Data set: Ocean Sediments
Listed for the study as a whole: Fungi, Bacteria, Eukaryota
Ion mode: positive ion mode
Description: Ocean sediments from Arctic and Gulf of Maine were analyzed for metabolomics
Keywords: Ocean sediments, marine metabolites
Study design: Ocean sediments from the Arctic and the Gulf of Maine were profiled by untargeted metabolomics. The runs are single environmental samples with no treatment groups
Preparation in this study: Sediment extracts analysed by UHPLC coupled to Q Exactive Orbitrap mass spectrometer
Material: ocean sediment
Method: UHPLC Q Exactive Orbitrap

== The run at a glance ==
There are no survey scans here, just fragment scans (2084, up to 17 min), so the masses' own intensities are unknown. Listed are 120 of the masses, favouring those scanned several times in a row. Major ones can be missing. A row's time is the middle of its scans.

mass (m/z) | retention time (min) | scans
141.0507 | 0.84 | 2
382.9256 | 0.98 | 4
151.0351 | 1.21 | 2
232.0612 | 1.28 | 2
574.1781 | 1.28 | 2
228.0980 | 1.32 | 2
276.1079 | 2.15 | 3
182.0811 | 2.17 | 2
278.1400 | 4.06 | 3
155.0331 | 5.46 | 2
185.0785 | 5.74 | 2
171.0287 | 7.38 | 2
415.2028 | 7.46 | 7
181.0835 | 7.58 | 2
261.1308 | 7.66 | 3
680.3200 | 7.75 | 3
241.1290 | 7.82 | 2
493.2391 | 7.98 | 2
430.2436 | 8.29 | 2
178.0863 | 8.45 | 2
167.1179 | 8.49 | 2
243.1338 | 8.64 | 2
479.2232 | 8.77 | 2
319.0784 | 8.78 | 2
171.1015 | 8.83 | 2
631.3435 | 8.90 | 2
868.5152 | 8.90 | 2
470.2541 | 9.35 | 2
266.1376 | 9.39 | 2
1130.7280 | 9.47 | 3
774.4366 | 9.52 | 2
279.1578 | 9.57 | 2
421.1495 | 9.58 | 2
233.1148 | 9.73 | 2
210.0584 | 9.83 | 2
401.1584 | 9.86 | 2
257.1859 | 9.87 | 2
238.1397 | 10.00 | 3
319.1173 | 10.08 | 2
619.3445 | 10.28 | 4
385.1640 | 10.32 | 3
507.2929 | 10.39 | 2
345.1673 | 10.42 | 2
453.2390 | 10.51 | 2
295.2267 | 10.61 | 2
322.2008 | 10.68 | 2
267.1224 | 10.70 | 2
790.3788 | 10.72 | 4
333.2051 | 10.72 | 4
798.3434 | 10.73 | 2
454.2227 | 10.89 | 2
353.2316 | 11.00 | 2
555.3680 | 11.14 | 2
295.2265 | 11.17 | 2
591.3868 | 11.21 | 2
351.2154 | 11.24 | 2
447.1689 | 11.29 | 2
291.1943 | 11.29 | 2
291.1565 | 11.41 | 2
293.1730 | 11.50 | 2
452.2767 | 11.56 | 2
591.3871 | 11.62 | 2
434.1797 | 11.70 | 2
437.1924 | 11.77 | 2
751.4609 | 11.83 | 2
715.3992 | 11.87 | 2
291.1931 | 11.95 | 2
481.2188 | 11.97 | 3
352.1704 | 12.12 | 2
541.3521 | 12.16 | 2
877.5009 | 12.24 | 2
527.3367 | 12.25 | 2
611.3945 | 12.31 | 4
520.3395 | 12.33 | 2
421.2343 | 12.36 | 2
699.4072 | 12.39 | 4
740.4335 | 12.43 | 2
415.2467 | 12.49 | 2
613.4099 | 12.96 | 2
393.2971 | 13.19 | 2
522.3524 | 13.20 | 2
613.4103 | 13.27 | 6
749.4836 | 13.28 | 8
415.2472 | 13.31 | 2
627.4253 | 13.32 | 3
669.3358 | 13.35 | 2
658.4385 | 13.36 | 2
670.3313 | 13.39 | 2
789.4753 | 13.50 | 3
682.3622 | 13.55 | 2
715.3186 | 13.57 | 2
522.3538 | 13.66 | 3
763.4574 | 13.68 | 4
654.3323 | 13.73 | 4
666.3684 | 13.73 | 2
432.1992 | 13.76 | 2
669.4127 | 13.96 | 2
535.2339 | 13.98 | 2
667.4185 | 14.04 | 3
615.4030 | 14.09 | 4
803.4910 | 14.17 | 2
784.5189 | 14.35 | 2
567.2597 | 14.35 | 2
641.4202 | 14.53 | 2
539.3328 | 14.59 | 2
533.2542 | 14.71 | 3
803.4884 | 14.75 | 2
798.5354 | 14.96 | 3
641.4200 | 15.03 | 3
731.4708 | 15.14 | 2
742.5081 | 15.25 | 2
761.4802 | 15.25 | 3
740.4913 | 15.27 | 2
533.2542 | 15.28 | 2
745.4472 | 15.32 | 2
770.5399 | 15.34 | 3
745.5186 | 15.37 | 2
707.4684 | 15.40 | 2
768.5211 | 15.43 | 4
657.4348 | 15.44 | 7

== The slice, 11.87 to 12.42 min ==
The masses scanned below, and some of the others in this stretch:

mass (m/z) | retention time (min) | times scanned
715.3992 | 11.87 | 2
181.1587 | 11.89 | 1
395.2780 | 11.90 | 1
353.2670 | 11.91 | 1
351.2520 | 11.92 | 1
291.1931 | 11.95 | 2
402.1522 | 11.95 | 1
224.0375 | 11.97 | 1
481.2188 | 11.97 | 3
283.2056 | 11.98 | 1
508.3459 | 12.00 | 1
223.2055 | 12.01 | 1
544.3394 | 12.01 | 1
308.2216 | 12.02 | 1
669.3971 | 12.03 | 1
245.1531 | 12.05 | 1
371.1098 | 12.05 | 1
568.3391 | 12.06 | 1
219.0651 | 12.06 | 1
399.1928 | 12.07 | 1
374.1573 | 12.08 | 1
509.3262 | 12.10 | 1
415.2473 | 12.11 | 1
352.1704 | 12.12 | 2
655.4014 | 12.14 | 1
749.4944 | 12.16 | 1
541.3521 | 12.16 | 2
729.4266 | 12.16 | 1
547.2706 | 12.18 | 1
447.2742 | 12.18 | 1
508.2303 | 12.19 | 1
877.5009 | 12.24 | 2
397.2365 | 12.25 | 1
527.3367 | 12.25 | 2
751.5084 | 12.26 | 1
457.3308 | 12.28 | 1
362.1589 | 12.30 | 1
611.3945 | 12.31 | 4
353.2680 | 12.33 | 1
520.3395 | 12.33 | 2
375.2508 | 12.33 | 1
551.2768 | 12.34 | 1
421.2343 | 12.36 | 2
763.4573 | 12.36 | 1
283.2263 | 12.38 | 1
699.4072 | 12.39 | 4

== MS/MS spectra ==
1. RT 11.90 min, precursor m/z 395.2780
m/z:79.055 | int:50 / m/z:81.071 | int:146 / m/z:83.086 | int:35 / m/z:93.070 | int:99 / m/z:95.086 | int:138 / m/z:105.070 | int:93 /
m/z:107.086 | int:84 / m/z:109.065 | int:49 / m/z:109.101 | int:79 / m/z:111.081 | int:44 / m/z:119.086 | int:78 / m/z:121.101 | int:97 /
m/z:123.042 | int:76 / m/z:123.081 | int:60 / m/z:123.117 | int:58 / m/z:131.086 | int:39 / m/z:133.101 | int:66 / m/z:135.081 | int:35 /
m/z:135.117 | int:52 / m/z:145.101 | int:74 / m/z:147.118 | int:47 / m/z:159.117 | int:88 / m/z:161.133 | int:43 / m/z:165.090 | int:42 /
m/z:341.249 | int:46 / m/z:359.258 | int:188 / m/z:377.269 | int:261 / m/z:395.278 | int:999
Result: Tentative composition C23H39O5+. (p = 0.64).
Fragment ions:
- 79.055: C6H7+
- 81.071: C6H9+
- 83.086: C6H11+
- 93.070: C7H9+
- 95.086: C7H11+
- 105.070: C8H9+
- 107.086: C8H11+
- 109.065: C7H9O+
- 109.101: C8H13+
- 111.081: C7H11O+
- 119.086: C9H11+
- 121.101: C9H13+
- 123.081: C8H11O+
- 123.117: C9H15+
- 131.086: C10H11+
- 133.101: C10H13+
- 135.081: C9H11O+
- 135.117: C10H15+
- 145.101: C11H13+
- 147.118: C11H15+
- 159.117: C12H15+
- 161.133: C12H17+
- 341.249: C23H33O2+ loss of 3 H2O
- 359.258: C23H35O3+ loss of 2 H2O
- 377.269: C23H37O4+ loss of H2O
- 395.278: C23H39O5+ precursor

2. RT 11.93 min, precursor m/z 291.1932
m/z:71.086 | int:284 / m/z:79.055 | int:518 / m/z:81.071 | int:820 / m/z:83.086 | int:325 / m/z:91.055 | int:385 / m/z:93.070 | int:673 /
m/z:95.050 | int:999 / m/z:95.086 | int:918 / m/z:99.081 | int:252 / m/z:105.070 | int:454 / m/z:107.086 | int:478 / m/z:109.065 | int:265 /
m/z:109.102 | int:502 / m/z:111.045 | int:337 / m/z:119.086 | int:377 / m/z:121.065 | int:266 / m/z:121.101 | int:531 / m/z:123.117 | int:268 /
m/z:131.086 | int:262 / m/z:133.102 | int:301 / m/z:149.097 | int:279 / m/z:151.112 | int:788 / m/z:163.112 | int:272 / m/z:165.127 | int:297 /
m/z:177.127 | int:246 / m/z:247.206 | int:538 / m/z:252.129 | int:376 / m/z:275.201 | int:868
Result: The ion is C16H28NaO3+. Another ion of the same compound would help confirm this. (p = 0.98).
Fragment ions:
- 71.086: C5H11+
- 79.055: C6H7+
- 81.071: C6H9+
- 83.086: C6H11+
- 91.055: C7H7+
- 93.070: C7H9+
- 95.050: C6H7O+
- 95.086: C7H11+
- 99.081: C6H11O+
- 105.070: C8H9+
- 107.086: C8H11+
- 109.065: C7H9O+
- 109.102: C8H13+
- 111.045: C6H7O2+
- 119.086: C9H11+
- 121.065: C8H9O+
- 121.101: C9H13+
- 123.117: C9H15+
- 131.086: C10H11+
- 133.102: C10H13+
- 149.097: C10H13O+
- 151.112: C10H15O+
- 163.112: C11H15O+
- 165.127: C11H17O+
- 177.127: C12H17O+

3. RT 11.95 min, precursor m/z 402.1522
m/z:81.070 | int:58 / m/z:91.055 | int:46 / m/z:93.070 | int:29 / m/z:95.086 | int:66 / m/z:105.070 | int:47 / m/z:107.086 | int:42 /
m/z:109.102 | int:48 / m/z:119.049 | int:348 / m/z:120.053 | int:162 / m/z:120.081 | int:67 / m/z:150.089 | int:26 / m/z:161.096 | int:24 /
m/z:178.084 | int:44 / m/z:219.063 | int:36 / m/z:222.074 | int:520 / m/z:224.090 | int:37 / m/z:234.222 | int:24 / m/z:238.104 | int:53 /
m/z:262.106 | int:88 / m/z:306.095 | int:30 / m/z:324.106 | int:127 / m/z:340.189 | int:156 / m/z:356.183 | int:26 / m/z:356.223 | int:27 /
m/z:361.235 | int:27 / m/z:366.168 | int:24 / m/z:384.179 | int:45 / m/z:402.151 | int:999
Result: The ion is C19H25NNaO7+. Another ion of the same compound would help confirm this. (p = 0.92).
Fragment ions:
- 81.070: C6H9+
- 91.055: C7H7+
- 93.070: C7H9+
- 95.086: C7H11+
- 105.070: C8H9+
- 107.086: C8H11+
- 109.102: C8H13+
- 119.049: C8H7O+
- 120.081: C8H10N+
- 150.089: C7H13NNaO+
- 161.096: C11H13O+
- 178.084: C8H13NNaO2+
- 219.063: C10H12NaO4+
- 222.074: C9H13NNaO4+
- 224.090: C9H15NNaO4+
- 262.106: C12H17NNaO4+
- 306.095: C13H17NNaO6+ loss of C6H8O
- 324.106: C13H19NNaO7+ loss of C6H6
- 402.151: C19H25NNaO7+ precursor

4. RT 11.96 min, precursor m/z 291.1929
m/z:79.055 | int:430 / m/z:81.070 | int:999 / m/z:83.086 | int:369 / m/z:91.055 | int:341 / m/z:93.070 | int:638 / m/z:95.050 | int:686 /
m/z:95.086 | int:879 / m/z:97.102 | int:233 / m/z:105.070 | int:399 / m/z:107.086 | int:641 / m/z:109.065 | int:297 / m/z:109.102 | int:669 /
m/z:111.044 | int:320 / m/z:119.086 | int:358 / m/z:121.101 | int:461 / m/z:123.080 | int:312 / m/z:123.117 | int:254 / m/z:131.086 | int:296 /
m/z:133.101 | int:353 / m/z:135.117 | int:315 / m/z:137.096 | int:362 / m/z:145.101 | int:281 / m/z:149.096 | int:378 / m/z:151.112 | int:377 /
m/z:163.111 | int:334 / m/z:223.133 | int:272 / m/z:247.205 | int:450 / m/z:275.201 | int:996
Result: The ion is C16H28NaO3+. Another ion of the same compound would help confirm this. (p = 0.98).
Fragment ions:
- 79.055: C6H7+
- 81.070: C6H9+
- 83.086: C6H11+
- 91.055: C7H7+
- 93.070: C7H9+
- 95.050: C6H7O+
- 95.086: C7H11+
- 97.102: C7H13+
- 105.070: C8H9+
- 107.086: C8H11+
- 109.065: C7H9O+
- 109.102: C8H13+
- 111.044: C6H7O2+
- 119.086: C9H11+
- 121.101: C9H13+
- 123.080: C8H11O+
- 123.117: C9H15+
- 131.086: C10H11+
- 133.101: C10H13+
- 135.117: C10H15+
- 137.096: C9H13O+
- 145.101: C11H13+
- 149.096: C10H13O+
- 151.112: C10H15O+
- 163.111: C11H15O+

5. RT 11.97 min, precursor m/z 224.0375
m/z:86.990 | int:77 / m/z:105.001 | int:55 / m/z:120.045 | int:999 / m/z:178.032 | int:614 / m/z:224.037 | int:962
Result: [M+H]+ of C10H9NO3S: Dihydroaeruginoic acid, O=C(O)C1CSC(c2ccccc2O)=N1. (p = 0.93).
Candidates for C10H9NO3S [M+H]+, with the chance of each:
- Dihydroaeruginoic acid, O=C(O)C1CSC(c2ccccc2O)=N1 (93%)
- something else (7%)
Fragment ions:
- 86.990: C3H3OS+
- 105.001: C3H5O2S+
- 120.045: C7H6NO+
- 178.032: C9H8NOS+ loss of CH2O2
- 224.037: C10H10NO3S+ precursor

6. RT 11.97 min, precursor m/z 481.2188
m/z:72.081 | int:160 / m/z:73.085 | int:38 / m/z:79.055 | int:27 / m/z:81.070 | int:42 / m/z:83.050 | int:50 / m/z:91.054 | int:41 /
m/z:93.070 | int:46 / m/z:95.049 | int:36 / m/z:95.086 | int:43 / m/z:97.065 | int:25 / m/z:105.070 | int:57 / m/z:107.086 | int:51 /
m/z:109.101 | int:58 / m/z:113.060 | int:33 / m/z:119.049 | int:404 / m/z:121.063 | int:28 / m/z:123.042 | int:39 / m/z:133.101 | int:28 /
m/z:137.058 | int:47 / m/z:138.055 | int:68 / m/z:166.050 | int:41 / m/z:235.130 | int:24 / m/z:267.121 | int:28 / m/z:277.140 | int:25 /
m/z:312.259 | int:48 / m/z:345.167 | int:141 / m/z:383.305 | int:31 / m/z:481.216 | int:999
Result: Fragments with one fitting formula: 138.055 C7H8NO2+, 113.060 C6H9O2+, 109.101 C8H13+, 107.086 C8H11+, 105.070 C8H9+, 97.065 C6H9O+, 95.086 C7H11+, 95.049 C6H7O+, 93.070 C7H9+, 91.054 C7H7+, 83.050 C5H7O+, 81.070 C6H9+, 79.055 C6H7+, 72.081 C4H10N+.

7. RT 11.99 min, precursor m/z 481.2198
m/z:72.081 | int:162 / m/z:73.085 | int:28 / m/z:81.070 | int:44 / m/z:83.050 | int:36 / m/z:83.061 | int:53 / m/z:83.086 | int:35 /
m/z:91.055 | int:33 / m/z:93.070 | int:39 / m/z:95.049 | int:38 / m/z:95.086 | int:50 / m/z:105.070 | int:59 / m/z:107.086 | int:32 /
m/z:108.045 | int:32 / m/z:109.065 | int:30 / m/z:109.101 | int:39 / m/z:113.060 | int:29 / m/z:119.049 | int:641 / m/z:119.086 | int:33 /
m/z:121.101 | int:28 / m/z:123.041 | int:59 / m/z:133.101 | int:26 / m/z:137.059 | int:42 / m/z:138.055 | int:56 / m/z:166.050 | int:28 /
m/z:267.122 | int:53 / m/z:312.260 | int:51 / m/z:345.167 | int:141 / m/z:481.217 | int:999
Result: Fragments with one fitting formula: 138.055 C7H8NO2+, 119.086 C9H11+, 109.101 C8H13+, 108.045 C6H6NO+, 107.086 C8H11+, 105.070 C8H9+, 95.086 C7H11+, 95.049 C6H7O+, 93.070 C7H9+, 91.055 C7H7+, 83.086 C6H11+, 83.061 C4H7N2+, 83.050 C5H7O+, 81.070 C6H9+, 72.081 C4H10N+.

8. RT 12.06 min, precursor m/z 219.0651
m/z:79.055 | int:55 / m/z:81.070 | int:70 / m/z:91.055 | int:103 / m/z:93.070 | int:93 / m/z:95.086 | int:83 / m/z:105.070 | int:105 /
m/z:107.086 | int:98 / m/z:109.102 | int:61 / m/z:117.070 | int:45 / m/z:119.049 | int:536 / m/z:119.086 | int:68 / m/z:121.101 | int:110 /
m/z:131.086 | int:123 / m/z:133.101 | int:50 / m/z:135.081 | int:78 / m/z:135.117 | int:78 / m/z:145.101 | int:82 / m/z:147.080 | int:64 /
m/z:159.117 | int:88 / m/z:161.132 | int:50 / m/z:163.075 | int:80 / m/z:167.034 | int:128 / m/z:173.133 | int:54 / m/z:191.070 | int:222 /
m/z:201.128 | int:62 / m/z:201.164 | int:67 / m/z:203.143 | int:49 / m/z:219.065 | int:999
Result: The ion is C12H11O4+. (p = 1.00).
Fragment ions:
- 79.055: C6H7+
- 91.055: C7H7+
- 105.070: C8H9+
- 117.070: C9H9+
- 119.049: C8H7O+
- 119.086: C9H11+ loss of C3O4
- 131.086: C10H11+ loss of C2O4
- 135.081: C9H11O+ loss of C3O3
- 147.080: C10H11O+ loss of C2O3
- 163.075: C10H11O2+ loss of C2O2
- 167.034: C8H7O4+ loss of C4H4
- 191.070: C11H11O3+ loss of CO
- 219.065: C12H11O4+ precursor

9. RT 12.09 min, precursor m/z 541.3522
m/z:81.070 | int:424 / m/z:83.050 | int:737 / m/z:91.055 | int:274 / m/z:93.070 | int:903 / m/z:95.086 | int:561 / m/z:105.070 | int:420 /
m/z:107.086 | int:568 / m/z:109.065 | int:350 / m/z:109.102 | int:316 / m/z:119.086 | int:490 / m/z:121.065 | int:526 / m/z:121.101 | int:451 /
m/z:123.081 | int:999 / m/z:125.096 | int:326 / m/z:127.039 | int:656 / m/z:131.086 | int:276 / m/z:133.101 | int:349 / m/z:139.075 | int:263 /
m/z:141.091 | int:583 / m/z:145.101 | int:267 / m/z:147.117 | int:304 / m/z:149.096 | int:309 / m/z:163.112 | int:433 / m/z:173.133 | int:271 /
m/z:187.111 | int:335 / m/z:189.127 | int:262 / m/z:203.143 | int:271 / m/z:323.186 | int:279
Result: Ion C33H49O6+, likely [M+H]+ of C33H48O6; structure open. (p = 0.73).
Candidates for C33H48O6 [M+H]+, with the chance of each:
- Leptomycin, CCC(C=CC1OC(=O)C=CC1C)=CC(C)CC=CC(C)=CC(C)C(=O)C(C)C(O)C(C)CC(C)=CC(=O)O (19%)
- something else (81%)
Fragment ions:
- 81.070: C6H9+
- 83.050: C5H7O+
- 91.055: C7H7+
- 93.070: C7H9+
- 95.086: C7H11+
- 105.070: C8H9+
- 107.086: C8H11+
- 109.065: C7H9O+
- 109.102: C8H13+
- 119.086: C9H11+
- 121.065: C8H9O+
- 121.101: C9H13+
- 123.081: C8H11O+
- 125.096: C8H13O+
- 127.039: C6H7O3+
- 131.086: C10H11+
- 133.101: C10H13+
- 139.075: C8H11O2+
- 141.091: C8H13O2+
- 145.101: C11H13+
- 147.117: C11H15+
- 149.096: C10H13O+
- 163.112: C11H15O+
- 173.133: C13H17+
- 187.111: C13H15O+
- 189.127: C13H17O+
- 203.143: C14H19O+
- 323.186: C18H27O5+

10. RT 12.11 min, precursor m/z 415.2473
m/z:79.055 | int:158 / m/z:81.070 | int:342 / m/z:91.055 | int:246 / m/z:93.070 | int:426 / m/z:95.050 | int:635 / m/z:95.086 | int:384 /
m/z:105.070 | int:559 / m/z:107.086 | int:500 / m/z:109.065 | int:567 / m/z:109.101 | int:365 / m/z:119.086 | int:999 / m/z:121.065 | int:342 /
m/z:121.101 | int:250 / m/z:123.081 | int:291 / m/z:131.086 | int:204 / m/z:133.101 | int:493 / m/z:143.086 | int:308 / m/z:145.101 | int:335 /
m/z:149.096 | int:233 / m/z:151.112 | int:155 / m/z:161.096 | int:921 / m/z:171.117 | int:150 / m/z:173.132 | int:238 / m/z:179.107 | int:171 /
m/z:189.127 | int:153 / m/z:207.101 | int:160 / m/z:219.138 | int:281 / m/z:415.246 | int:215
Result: The ion is C25H35O5+. (p = 0.98).
Fragment ions:
- 79.055: C6H7+
- 81.070: C6H9+
- 91.055: C7H7+
- 93.070: C7H9+
- 95.050: C6H7O+
- 95.086: C7H11+
- 105.070: C8H9+
- 107.086: C8H11+
- 109.065: C7H9O+
- 109.101: C8H13+
- 119.086: C9H11+
- 121.065: C8H9O+
- 121.101: C9H13+
- 123.081: C8H11O+
- 131.086: C10H11+
- 133.101: C10H13+
- 143.086: C11H11+
- 145.101: C11H13+
- 149.096: C10H13O+
- 151.112: C10H15O+
- 161.096: C11H13O+
- 171.117: C13H15+
- 173.132: C13H17+
- 179.107: C11H15O2+
- 189.127: C13H17O+
- 207.101: C12H15O3+
- 219.138: C14H19O2+
- 415.246: C25H35O5+ precursor

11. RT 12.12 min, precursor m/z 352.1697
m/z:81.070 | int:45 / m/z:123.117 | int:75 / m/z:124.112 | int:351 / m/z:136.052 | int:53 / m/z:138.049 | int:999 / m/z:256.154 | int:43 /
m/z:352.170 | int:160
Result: Fragments with one fitting formula: 124.112 C8H14N+, 123.117 C9H15+.

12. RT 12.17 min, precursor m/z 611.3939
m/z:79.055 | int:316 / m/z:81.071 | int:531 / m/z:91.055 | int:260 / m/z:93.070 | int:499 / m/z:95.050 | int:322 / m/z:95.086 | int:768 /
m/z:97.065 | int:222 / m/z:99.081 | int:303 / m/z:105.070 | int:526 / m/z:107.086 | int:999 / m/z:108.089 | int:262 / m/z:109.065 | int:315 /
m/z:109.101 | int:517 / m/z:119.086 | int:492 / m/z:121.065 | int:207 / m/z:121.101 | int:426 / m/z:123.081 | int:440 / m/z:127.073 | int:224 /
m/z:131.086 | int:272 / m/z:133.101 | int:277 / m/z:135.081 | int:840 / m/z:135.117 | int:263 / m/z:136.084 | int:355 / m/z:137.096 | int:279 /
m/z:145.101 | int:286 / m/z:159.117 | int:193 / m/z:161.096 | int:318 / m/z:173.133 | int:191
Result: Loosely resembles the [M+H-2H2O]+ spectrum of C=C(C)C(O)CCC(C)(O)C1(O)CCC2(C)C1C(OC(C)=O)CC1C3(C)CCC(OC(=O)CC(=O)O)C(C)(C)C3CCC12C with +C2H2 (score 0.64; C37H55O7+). Formula candidates: C37H55O7+ 0.77. Top candidate: [M+H]+ of C37H54O7. Under C37H55O7+: fragment formulas: 173.133 C13H17+, 161.096 C11H13O+, 159.117 C12H15+, 145.101 C11H13+, 137.096 C9H13O+, 135.117 C10H15+, 135.081 C9H11O+, 133.101 C10H13+, 131.086 C10H11+, 123.081 C8H11O+, 121.101 C9H13+, 121.065 C8H9O+, 119.086 C9H11+, 109.101 C8H13+, 109.065 C7H9O+, 107.086 C8H11+, 105.070 C8H9+, 99.081 C6H11O+, 97.065 C6H9O+, 95.086 C7H11+, 95.050 C6H7O+, 93.070 C7H9+, 91.055 C7H7+, 81.071 C6H9+, 79.055 C6H7+.

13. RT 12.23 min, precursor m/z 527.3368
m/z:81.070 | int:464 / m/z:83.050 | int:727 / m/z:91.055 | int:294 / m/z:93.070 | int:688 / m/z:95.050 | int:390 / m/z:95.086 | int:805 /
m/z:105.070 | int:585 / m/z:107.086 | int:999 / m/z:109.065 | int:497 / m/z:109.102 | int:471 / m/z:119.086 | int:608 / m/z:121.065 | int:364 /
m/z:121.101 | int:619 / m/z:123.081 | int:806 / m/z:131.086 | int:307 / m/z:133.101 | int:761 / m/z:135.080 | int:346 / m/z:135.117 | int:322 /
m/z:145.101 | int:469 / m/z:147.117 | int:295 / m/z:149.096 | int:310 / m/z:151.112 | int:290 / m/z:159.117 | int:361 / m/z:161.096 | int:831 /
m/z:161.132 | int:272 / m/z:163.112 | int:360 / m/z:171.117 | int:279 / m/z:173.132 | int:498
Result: Tentative composition C32H47O6+. (p = 0.82).
Fragment ions:
- 81.070: C6H9+
- 83.050: C5H7O+
- 91.055: C7H7+
- 93.070: C7H9+
- 95.050: C6H7O+
- 95.086: C7H11+
- 105.070: C8H9+
- 107.086: C8H11+
- 109.065: C7H9O+
- 109.102: C8H13+
- 119.086: C9H11+
- 121.065: C8H9O+
- 121.101: C9H13+
- 123.081: C8H11O+
- 131.086: C10H11+
- 133.101: C10H13+
- 135.080: C9H11O+
- 135.117: C10H15+
- 145.101: C11H13+
- 147.117: C11H15+
- 149.096: C10H13O+
- 151.112: C10H15O+
- 159.117: C12H15+
- 161.096: C11H13O+
- 161.132: C12H17+
- 163.112: C11H15O+
- 171.117: C13H15+
- 173.132: C13H17+

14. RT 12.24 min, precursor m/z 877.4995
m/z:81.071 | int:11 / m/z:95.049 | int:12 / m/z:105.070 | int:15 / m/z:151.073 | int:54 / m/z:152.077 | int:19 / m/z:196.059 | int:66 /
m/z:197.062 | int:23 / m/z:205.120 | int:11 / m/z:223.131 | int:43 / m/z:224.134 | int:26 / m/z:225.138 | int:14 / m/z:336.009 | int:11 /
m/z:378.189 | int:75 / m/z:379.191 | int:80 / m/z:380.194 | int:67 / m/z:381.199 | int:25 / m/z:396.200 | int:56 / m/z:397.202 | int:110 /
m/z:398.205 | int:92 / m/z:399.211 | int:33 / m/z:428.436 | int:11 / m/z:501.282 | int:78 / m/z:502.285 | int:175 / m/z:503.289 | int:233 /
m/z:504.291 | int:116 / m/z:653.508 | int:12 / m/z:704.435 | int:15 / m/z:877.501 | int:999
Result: Fragments with one fitting formula: 105.070 C8H9+, 95.049 C6H7O+.

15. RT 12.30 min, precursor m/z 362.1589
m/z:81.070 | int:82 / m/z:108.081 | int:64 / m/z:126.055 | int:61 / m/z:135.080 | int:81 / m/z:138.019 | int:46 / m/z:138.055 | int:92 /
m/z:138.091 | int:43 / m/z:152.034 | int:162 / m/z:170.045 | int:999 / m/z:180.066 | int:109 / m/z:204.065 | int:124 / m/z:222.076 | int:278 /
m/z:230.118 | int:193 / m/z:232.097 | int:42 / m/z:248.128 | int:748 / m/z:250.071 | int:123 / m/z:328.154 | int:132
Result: The ion is C19H24NO6+. (p = 0.93).
Fragment ions:
- 81.070: C6H9+
- 108.081: C7H10N+
- 126.055: C6H8NO2+
- 135.080: C9H11O+
- 138.019: C6H4NO3+
- 138.055: C7H8NO2+
- 138.091: C8H12NO+
- 152.034: C7H6NO3+
- 170.045: C7H8NO4+
- 180.066: C9H10NO3+
- 204.065: C11H10NO3+
- 222.076: C11H12NO4+
- 230.118: C14H16NO2+
- 232.097: C13H14NO3+
- 248.128: C14H18NO3+
- 250.071: C12H12NO5+

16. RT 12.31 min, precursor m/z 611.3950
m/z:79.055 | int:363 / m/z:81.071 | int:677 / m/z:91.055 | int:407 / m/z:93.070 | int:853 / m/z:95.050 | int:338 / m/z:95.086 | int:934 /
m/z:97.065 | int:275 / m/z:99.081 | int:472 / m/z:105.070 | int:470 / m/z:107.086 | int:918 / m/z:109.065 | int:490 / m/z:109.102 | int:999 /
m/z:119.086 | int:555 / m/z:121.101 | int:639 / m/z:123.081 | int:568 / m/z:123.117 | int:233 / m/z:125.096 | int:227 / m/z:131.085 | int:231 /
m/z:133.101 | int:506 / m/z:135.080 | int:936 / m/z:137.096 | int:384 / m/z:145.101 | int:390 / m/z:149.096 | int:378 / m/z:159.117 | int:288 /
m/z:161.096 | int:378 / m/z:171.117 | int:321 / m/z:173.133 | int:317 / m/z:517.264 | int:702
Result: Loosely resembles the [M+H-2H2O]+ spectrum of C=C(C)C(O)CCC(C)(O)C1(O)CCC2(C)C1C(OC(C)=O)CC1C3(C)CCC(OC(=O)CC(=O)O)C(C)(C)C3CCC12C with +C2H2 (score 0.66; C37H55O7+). Formula candidates: C37H55O7+ 0.38; C38H59O2S2+ 0.25. Fragments with one fitting formula: 173.133 C13H17+, 171.117 C13H15+, 159.117 C12H15+, 149.096 C10H13O+, 145.101 C11H13+, 137.096 C9H13O+, 135.080 C9H11O+, 131.085 C10H11+, 125.096 C8H13O+, 123.117 C9H15+, 123.081 C8H11O+, 121.101 C9H13+, 119.086 C9H11+, 109.102 C8H13+, 109.065 C7H9O+, 107.086 C8H11+, 105.070 C8H9+, 99.081 C6H11O+, 97.065 C6H9O+, 95.086 C7H11+, 95.050 C6H7O+, 93.070 C7H9+, 91.055 C7H7+, 81.071 C6H9+, 79.055 C6H7+. Commonly read as 91.055 (benzyl or tropylium), though other structures fit.

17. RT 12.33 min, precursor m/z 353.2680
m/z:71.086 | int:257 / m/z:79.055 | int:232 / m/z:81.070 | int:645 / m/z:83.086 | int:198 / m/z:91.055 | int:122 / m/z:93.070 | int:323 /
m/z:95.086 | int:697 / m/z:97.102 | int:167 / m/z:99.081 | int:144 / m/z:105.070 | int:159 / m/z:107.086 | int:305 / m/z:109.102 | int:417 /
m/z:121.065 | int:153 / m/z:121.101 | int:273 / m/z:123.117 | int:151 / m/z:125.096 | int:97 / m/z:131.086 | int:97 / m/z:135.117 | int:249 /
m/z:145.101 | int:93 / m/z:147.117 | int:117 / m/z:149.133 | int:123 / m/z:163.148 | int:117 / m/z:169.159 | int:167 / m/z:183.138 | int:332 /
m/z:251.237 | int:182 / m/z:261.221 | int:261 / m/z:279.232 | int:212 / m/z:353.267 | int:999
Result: Level 3: C21H36O4 | [M+H]+ | MG 18:3 or isomer. The chain is known only by its carbons and double bonds.
Fragment ions:
- 79.055: C6H7+
- 81.070: C6H9+
- 83.086: C6H11+
- 91.055: C7H7+
- 93.070: C7H9+
- 95.086: C7H11+
- 97.102: C7H13+
- 99.081: C6H11O+
- 105.070: C8H9+
- 107.086: C8H11+
- 109.102: C8H13+
- 121.101: C9H13+
- 123.117: C9H15+
- 131.086: C10H11+
- 135.117: C10H15+
- 145.101: C11H13+
- 147.117: C11H15+
- 149.133: C11H17+
- 163.148: C12H19+
- 261.221: C18H29O+ loss of C3H8O3
- 353.267: C21H37O4+ precursor

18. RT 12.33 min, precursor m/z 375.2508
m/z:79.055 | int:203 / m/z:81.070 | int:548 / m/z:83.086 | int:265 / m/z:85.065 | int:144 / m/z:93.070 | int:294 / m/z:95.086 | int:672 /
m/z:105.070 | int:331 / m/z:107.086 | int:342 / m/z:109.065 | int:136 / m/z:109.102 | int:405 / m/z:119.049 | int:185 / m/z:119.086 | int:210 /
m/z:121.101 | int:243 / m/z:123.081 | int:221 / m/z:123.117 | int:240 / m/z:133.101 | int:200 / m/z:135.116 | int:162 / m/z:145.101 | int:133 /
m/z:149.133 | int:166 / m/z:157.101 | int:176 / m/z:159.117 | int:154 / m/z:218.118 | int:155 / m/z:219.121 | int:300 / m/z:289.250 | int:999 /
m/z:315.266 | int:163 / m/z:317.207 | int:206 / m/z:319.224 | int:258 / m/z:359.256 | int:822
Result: Elutes with scan 17, and together they fit one molecule, C21H36O4, as [M+H]+ there and [M+Na]+ here. That would make the ion C21H36NaO4+.
Fragment ions:
- 79.055: C6H7+
- 81.070: C6H9+
- 83.086: C6H11+
- 85.065: C5H9O+
- 93.070: C7H9+
- 95.086: C7H11+
- 105.070: C8H9+
- 107.086: C8H11+
- 109.065: C7H9O+
- 109.102: C8H13+
- 119.049: C8H7O+
- 119.086: C9H11+
- 121.101: C9H13+
- 123.081: C8H11O+
- 123.117: C9H15+
- 133.101: C10H13+
- 135.116: C10H15+
- 145.101: C11H13+
- 149.133: C11H17+
- 157.101: C12H13+
- 159.117: C12H15+
- 319.224: C18H32NaO3+ loss of C3H4O

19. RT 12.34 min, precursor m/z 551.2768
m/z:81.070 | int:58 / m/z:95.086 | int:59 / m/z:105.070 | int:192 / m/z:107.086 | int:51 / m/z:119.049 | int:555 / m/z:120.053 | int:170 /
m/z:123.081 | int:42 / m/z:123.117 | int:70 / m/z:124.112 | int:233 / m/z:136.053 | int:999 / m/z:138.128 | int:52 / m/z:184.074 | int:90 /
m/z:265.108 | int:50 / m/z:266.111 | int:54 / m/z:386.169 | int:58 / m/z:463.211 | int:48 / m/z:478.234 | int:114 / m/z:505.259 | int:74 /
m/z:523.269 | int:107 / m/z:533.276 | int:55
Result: Fragments with one fitting formula: 138.128 C9H16N+, 124.112 C8H14N+, 123.117 C9H15+, 107.086 C8H11+, 105.070 C8H9+, 95.086 C7H11+, 81.070 C6H9+.

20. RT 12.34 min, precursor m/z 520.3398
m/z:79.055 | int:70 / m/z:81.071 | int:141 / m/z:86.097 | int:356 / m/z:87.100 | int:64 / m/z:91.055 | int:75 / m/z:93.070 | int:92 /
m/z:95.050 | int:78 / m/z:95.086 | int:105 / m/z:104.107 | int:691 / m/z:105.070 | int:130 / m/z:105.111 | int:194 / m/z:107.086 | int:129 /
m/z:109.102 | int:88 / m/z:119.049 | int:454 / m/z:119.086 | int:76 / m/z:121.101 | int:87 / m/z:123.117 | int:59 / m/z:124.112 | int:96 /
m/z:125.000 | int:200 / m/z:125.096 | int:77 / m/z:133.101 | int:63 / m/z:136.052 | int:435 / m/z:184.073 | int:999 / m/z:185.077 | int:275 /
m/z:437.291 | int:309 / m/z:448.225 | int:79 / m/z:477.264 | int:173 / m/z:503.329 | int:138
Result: Fragments are those of a lysophosphatidylcholine. Mass fits LPC 18:2, C26H50NO7P, as [M+H]+.
Fragment ions:
- 79.055: C6H7+
- 81.071: C6H9+
- 86.097: C5H12N+
- 91.055: C7H7+
- 93.070: C7H9+
- 95.050: C6H7O+
- 95.086: C7H11+
- 104.107: C5H14NO+
- 105.070: C8H9+
- 107.086: C8H11+
- 109.102: C8H13+
- 119.049: C8H7O+
- 119.086: C9H11+
- 121.101: C9H13+
- 123.117: C9H15+
- 124.112: C8H14N+
- 125.000: C2H6O4P+
- 125.096: C8H13O+
- 133.101: C10H13+
- 184.073: C5H15NO4P+

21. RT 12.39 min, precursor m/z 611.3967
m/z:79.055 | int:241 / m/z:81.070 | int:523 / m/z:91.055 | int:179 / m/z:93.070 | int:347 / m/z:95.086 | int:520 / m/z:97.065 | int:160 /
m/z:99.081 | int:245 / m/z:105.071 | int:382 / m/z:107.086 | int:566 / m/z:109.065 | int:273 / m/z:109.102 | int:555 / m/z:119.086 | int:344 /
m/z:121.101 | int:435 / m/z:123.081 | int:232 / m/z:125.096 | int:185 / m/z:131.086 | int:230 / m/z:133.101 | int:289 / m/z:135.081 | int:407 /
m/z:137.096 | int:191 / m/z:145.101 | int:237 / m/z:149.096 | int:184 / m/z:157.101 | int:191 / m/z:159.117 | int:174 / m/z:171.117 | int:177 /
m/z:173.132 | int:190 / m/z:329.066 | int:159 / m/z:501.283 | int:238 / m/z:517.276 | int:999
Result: Fragments with one fitting formula: 173.132 C13H17+, 171.117 C13H15+, 159.117 C12H15+, 157.101 C12H13+, 149.096 C10H13O+, 145.101 C11H13+, 137.096 C9H13O+, 135.081 C9H11O+, 133.101 C10H13+, 131.086 C10H11+, 125.096 C8H13O+, 123.081 C8H11O+, 121.101 C9H13+, 119.086 C9H11+, 109.102 C8H13+, 109.065 C7H9O+, 107.086 C8H11+, 105.071 C8H9+, 99.081 C6H11O+, 97.065 C6H9O+, 95.086 C7H11+, 93.070 C7H9+, 91.055 C7H7+, 81.070 C6H9+, 79.055 C6H7+. Commonly read as 91.055 (benzyl or tropylium), though other structures fit.

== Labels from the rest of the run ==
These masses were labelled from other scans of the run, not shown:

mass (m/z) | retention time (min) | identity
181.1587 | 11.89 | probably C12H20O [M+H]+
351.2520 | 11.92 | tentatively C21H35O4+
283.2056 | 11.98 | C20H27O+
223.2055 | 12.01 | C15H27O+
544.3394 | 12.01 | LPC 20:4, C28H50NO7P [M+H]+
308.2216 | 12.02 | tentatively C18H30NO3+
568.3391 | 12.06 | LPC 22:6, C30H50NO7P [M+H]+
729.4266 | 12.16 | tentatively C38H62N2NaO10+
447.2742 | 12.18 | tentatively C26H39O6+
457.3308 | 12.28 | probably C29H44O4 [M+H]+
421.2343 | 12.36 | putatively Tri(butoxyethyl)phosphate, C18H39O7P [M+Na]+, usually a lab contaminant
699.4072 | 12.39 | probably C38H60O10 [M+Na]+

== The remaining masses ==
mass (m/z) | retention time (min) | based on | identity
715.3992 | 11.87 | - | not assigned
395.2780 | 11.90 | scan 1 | tentatively C23H39O5+
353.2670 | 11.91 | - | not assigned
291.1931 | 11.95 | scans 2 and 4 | probably C16H28NaO3+
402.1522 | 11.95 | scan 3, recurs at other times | probably C19H25NNaO7+ (perhaps background, or a peak's tail)
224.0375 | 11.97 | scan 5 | Dihydroaeruginoic acid, C10H9NO3S [M+H]+
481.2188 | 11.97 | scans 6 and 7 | not assigned
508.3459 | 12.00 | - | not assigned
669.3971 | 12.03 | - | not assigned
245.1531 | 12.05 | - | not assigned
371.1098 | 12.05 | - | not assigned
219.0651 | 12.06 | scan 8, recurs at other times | C12H11O4+ (perhaps background, or a peak's tail)
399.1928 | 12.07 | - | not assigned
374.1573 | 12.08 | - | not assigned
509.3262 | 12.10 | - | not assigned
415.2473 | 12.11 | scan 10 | C25H35O5+
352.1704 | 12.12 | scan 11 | not assigned
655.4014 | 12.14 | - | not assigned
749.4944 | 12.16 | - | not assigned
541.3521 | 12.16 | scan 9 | probably C33H48O6 [M+H]+
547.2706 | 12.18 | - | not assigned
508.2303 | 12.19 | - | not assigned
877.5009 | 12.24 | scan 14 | not assigned
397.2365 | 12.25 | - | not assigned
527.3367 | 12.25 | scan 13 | tentatively C32H47O6+
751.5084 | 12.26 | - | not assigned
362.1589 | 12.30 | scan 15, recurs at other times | C19H24NO6+ (perhaps background, or a peak's tail)
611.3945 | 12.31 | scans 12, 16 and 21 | not assigned
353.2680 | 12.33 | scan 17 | tentatively MG 18:3 or an isomer, C21H36O4 [M+H]+
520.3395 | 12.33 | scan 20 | LPC 18:2, C26H50NO7P [M+H]+
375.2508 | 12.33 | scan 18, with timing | probably [M+Na]+ of the molecule that gives 353.2680 (tentatively MG 18:3 or an isomer)
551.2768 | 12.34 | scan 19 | not assigned
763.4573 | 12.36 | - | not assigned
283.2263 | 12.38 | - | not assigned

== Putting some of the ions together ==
- At 12.33 min, 2 masses probably come from one molecule, tentatively MG 18:3 or an isomer (C21H36O4): 353.2680 [M+H]+ and 375.2508 [M+Na]+.